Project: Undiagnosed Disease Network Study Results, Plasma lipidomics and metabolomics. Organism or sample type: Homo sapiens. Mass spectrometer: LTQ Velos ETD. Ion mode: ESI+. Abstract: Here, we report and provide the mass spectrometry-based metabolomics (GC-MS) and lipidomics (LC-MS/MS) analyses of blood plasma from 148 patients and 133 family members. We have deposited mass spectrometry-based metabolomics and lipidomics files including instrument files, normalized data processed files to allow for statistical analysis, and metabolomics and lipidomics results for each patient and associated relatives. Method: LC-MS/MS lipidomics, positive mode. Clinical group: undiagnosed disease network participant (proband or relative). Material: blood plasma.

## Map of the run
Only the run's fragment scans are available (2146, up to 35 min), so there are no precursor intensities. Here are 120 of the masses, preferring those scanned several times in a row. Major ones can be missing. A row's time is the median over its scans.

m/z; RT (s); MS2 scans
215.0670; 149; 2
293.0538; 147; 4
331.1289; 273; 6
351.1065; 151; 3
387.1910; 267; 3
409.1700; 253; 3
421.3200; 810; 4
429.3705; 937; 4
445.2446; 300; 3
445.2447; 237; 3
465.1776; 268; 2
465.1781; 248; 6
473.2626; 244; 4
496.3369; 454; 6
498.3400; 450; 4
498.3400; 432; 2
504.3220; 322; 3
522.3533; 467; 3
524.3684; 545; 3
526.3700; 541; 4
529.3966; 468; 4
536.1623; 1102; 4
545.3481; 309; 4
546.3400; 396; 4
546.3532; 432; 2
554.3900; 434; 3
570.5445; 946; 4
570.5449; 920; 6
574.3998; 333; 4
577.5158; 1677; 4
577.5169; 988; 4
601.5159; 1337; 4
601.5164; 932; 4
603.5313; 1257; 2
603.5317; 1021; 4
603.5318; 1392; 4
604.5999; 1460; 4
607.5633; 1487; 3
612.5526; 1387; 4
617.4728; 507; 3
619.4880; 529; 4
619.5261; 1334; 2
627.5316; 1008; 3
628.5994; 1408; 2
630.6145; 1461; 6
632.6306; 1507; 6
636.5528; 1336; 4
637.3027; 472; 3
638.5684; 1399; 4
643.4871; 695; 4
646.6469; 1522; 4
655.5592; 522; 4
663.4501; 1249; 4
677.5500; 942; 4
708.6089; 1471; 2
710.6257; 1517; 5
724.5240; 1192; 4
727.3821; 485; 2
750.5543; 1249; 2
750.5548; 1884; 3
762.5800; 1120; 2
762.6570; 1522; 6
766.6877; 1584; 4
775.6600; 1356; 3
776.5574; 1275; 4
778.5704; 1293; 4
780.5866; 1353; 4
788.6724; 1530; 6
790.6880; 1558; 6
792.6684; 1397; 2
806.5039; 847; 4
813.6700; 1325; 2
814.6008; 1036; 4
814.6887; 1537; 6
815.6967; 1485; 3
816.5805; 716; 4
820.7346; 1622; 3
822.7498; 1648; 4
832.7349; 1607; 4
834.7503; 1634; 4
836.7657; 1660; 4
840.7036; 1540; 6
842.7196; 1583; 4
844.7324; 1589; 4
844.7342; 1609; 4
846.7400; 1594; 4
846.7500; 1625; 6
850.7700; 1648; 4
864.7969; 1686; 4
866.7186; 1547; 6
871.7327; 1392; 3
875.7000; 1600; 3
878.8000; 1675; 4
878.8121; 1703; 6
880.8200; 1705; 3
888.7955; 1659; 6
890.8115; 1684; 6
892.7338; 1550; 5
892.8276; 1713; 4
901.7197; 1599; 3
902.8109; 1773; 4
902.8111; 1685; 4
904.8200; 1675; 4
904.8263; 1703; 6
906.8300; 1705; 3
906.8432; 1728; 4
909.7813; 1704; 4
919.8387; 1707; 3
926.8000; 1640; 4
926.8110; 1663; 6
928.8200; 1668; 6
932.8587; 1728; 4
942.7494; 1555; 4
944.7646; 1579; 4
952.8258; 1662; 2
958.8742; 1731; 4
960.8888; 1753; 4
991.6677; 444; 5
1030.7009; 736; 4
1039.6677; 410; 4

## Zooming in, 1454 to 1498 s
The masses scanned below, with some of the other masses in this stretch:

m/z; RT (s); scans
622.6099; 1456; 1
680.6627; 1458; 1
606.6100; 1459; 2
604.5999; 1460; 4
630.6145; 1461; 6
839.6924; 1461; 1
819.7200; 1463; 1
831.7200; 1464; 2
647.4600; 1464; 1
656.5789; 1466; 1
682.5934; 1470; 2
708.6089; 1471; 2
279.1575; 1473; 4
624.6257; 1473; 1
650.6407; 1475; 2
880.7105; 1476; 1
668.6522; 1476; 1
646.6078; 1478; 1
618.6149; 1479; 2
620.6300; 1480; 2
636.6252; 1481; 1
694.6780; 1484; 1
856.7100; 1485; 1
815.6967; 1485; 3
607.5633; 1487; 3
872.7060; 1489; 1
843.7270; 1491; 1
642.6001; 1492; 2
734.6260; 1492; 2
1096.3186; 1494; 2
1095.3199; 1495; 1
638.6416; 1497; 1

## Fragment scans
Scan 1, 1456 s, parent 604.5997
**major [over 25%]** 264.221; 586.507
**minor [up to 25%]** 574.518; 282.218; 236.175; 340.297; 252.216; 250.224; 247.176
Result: Composition C40H78NO2+; not identified further. A better scan would help confirm this. Some main peaks are unassigned, so the spectrum may be mixed.

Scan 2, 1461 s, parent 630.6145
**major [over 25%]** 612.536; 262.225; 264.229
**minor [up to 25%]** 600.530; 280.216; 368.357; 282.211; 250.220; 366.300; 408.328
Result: Likely inorganic or metal-containing ion.

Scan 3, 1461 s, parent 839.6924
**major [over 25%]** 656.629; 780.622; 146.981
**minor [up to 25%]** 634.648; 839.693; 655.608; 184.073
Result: Ion C47H97N2NaO6P+, likely [M+Na]+ of C47H97N2O6P; structure open. Likely class: Sphingolipids.
Peak formulas, by exact mass:
- 839.693: precursor
- 780.622: C44H88NNaO6P+ (loss of C3H9N)
- 634.648: C42H84NO2+
- 146.981: C2H5NaO4P+

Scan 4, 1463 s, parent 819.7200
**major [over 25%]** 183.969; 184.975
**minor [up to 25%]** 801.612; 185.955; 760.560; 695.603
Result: Ion formula probably C47H98N2O6P+. What was isolated is the M+2 isotope of that ion.

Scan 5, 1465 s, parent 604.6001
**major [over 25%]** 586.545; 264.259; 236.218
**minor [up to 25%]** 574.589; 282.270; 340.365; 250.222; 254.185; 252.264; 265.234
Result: Composition C40H78NO2+; not identified further. A better scan would help confirm this. Some main peaks are unassigned, so the spectrum may be mixed.

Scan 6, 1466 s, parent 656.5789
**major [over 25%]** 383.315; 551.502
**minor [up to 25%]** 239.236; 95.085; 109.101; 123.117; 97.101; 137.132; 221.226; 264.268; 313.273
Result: Ion C39H78NO6+, likely [M+NH4]+ of C39H74O6; structure open. Likely class: Glycerolipids.
Peak formulas, by exact mass:
- 551.502: C35H67O4+
- 383.315: C23H43O4+
- 239.236: C16H31O+
- 109.101: C8H13+
- 95.085: C7H11+

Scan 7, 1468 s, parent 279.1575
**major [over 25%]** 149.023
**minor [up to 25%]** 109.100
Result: Ion C16H23O4+, likely [M+H]+ of C16H22O4; structure open. Likely class: Benzene and substituted derivatives. A better scan would help confirm this.
Ranked candidates for C16H22O4 [M+H]+:
- Dibutyl phthalate, CCCCOC(=O)c1ccccc1C(=O)OCCCC (29%)
- Diisobutyl phthalate, CC(C)COC(=O)c1ccccc1C(=O)OCC(C)C (6%)
- Octyl hydrogen phthalate, CCCCCCCCOC(=O)c1ccccc1C(=O)O (5%)
- other (60%)
Peak formulas, by exact mass:
- 149.023: C8H5O3+

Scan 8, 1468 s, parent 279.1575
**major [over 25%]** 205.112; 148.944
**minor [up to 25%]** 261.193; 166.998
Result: Composition C16H23O4+; not identified further. A better scan would help confirm this. Some main peaks are unassigned, so the spectrum may be mixed.

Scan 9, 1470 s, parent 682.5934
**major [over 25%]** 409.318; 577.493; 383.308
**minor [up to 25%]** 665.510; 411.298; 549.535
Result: Ion formula probably C41H80NO6+. Some main peaks are unassigned, so the spectrum may be mixed.

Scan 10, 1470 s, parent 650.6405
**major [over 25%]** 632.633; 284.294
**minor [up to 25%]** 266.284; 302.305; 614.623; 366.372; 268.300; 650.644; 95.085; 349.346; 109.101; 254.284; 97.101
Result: Tentatively the lipid Cer 42:1;O2 (C42H83NO3, [M+H]+).
Peak formulas, by exact mass:
- 650.644: precursor
- 632.633: C42H82NO2+ (loss of H2O)
- 614.623: C42H80NO+ (loss of 2 H2O)
- 302.305: C18H40NO2+
- 284.294: C18H38NO+
- 266.284: C18H36N+

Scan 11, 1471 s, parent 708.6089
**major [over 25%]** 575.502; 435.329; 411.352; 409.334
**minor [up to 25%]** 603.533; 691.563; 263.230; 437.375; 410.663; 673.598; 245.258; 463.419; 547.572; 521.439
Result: Ion formula probably C43H82NO6+.

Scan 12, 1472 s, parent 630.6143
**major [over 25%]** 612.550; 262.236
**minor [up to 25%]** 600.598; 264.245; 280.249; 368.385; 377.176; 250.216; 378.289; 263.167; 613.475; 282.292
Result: Ion formula probably C42H80NO2+. A better scan would help confirm this. Some main peaks are unassigned, so the spectrum may be mixed.

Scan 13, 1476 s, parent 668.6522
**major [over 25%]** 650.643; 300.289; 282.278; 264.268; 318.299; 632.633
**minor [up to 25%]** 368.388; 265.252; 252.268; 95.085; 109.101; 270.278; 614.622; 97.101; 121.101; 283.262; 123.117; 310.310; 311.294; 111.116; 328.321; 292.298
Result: Probably Cer 42:0;O3, C42H85NO4, as [M+H]+.
Peak formulas, by exact mass:
- 650.643: C42H84NO3+ (loss of H2O)
- 632.633: C42H82NO2+ (loss of 2 H2O)
- 368.388: C24H50NO+
- 318.299: C18H40NO3+
- 300.289: C18H38NO2+
- 282.278: C18H36NO+
- 265.252: C18H33O+
- 264.268: C18H34N+
- 252.268: C17H34N+
- 95.085: C7H11+

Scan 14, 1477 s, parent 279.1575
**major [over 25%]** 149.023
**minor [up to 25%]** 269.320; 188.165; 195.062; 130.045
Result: Ion C16H23O4+, likely [M+H]+ of C16H22O4; structure open. Likely class: Benzene and substituted derivatives.
Ranked candidates for C16H22O4 [M+H]+:
- Dibutyl phthalate, CCCCOC(=O)c1ccccc1C(=O)OCCCC (27%)
- Diisobutyl phthalate, CC(C)COC(=O)c1ccccc1C(=O)OCC(C)C (8%)
- Octyl hydrogen phthalate, CCCCCCCCOC(=O)c1ccccc1C(=O)O (7%)
- other (58%)
Peak formulas, by exact mass:
- 149.023: C8H5O3+

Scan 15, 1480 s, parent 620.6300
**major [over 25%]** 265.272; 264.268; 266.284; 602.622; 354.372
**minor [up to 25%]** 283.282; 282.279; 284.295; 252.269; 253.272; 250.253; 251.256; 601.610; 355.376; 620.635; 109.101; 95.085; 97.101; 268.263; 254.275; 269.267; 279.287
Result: Ion C41H82NO2+, likely [M+H]+ of C41H81NO2; structure open.
Ranked candidates for C41H81NO2 [M+H]+:
- CCCCCCCCCCCCCC=CC(O)C(C)NC(=O)CCCCCCCCCCCCCCCCCCCCCC (in silico) (15%)
- other (85%)
Peak formulas, by exact mass:
- 620.635: precursor
- 602.622: C41H80NO+ (loss of H2O)
- 354.372: C23H48NO+
- 284.295: C18H38NO+
- 282.279: C18H36NO+
- 266.284: C18H36N+
- 264.268: C18H34N+
- 252.269: C17H34N+
- 250.253: C17H32N+

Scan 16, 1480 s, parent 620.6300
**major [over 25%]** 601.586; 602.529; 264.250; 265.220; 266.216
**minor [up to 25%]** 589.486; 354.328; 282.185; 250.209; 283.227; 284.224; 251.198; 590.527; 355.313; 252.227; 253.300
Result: Composition C41H82NO2+; not identified further. A better scan would help confirm this. Some main peaks are unassigned, so the spectrum may be mixed.

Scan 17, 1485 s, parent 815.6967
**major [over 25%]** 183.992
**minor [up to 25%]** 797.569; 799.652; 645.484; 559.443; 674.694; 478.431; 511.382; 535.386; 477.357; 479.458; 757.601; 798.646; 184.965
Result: Probably SM 42:1;O2, C47H95N2O6P, as [M+H]+. A better scan would help confirm this.
Peak formulas, by exact mass:
- 183.992: C7H5O4P+•

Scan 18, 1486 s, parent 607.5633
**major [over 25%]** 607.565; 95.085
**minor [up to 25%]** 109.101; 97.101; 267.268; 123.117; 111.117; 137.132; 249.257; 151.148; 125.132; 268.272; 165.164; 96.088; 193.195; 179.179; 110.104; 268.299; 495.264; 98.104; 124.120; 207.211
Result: Composition C39H75O4+; not identified further. Likely class: Glycerolipids.
Peak formulas, by exact mass:
- 607.565: precursor
- 267.268: C18H35O+
- 249.257: C18H33+
- 193.195: C14H25+
- 179.179: C13H23+
- 165.164: C12H21+
- 151.148: C11H19+
- 137.132: C10H17+
- 125.132: C9H17+
- 123.117: C9H15+
- 111.117: C8H15+
- 109.101: C8H13+
- 97.101: C7H13+
- 95.085: C7H11+

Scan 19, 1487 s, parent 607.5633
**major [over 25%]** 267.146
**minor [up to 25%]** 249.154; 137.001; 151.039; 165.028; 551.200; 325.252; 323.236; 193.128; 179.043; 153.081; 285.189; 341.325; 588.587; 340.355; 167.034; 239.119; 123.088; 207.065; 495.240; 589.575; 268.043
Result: Composition C39H75O4+; not identified further. A better scan would help confirm this.

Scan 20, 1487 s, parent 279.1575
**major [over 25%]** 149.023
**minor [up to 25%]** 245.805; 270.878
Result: Ion C16H23O4+, likely [M+H]+ of C16H22O4; structure open.
Ranked candidates for C16H22O4 [M+H]+:
- Dibutyl phthalate, CCCCOC(=O)c1ccccc1C(=O)OCCCC (27%)
- Diisobutyl phthalate, CC(C)COC(=O)c1ccccc1C(=O)OCC(C)C (6%)
- Octyl hydrogen phthalate, CCCCCCCCOC(=O)c1ccccc1C(=O)O (5%)
- other (62%)
Peak formulas, by exact mass:
- 149.023: C8H5O3+

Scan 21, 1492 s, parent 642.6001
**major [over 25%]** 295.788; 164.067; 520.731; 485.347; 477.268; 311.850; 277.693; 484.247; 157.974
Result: Ion formula probably C39H80NO5+. A better scan would help confirm this.

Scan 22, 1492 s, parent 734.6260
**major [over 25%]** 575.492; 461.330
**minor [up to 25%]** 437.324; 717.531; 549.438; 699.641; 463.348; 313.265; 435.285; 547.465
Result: Composition C45H84NO6+; not identified further. A better scan would help confirm this.
Peak formulas, by exact mass:
- 575.492: C36H65NO4+•
- 437.324: C26H45O5+

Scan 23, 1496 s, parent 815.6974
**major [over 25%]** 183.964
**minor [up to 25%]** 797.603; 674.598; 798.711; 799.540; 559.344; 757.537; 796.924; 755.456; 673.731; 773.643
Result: Ion formula probably C47H96N2O6P+. A better scan would help confirm this. Some main peaks are unassigned, so the spectrum may be mixed.

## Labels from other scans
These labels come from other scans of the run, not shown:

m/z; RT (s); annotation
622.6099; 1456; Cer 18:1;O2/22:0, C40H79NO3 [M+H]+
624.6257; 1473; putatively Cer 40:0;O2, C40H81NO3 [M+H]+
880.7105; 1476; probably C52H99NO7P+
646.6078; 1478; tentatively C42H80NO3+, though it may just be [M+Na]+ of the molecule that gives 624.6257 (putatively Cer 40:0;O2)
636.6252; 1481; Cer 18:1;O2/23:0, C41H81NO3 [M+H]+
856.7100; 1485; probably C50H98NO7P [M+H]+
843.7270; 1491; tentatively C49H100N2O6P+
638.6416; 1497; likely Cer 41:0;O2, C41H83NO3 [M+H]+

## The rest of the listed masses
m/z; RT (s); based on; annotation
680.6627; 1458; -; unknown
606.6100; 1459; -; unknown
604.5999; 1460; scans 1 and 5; probably C40H78NO2+ (the spectrum may be mixed)
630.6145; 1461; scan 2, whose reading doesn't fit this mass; unknown
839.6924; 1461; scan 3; probably C47H97N2O6P [M+Na]+
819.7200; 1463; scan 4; perhaps an isotope peak of C47H98N2O6P+
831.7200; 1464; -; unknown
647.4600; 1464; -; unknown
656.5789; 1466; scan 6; probably C39H74O6 [M+NH4]+
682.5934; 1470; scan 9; tentatively C41H80NO6+ (the spectrum may be mixed)
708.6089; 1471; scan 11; tentatively C43H82NO6+
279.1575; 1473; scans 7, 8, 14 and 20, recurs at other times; probably C16H22O4 [M+H]+ (perhaps background, or a peak's tail)
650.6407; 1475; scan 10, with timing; tentatively Cer 42:1;O2, C42H83NO3 [M+H]+, though it may just be [M+H-H2O]+ of the molecule that gives 668.6522 (likely Cer 42:0;O3)
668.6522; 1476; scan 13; likely Cer 42:0;O3, C42H85NO4 [M+H]+
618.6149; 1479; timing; probably [M+H-H2O]+ of the molecule that gives 636.6252 (Cer 18:1;O2/23:0)
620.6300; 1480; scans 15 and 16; probably C41H81NO2 [M+H]+
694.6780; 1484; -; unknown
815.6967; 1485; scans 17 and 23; likely SM 42:1;O2, C47H95N2O6P [M+H]+
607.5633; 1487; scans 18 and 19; C39H75O4+
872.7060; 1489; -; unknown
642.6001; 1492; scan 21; tentatively C39H80NO5+
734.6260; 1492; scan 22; probably C45H84NO6+
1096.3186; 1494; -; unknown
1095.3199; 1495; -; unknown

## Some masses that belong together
- At 1481 s, 2 masses probably come from one molecule, Cer 18:1;O2/23:0 (C41H81NO3): 636.6252 [M+H]+ and 618.6149 [M+H-H2O]+.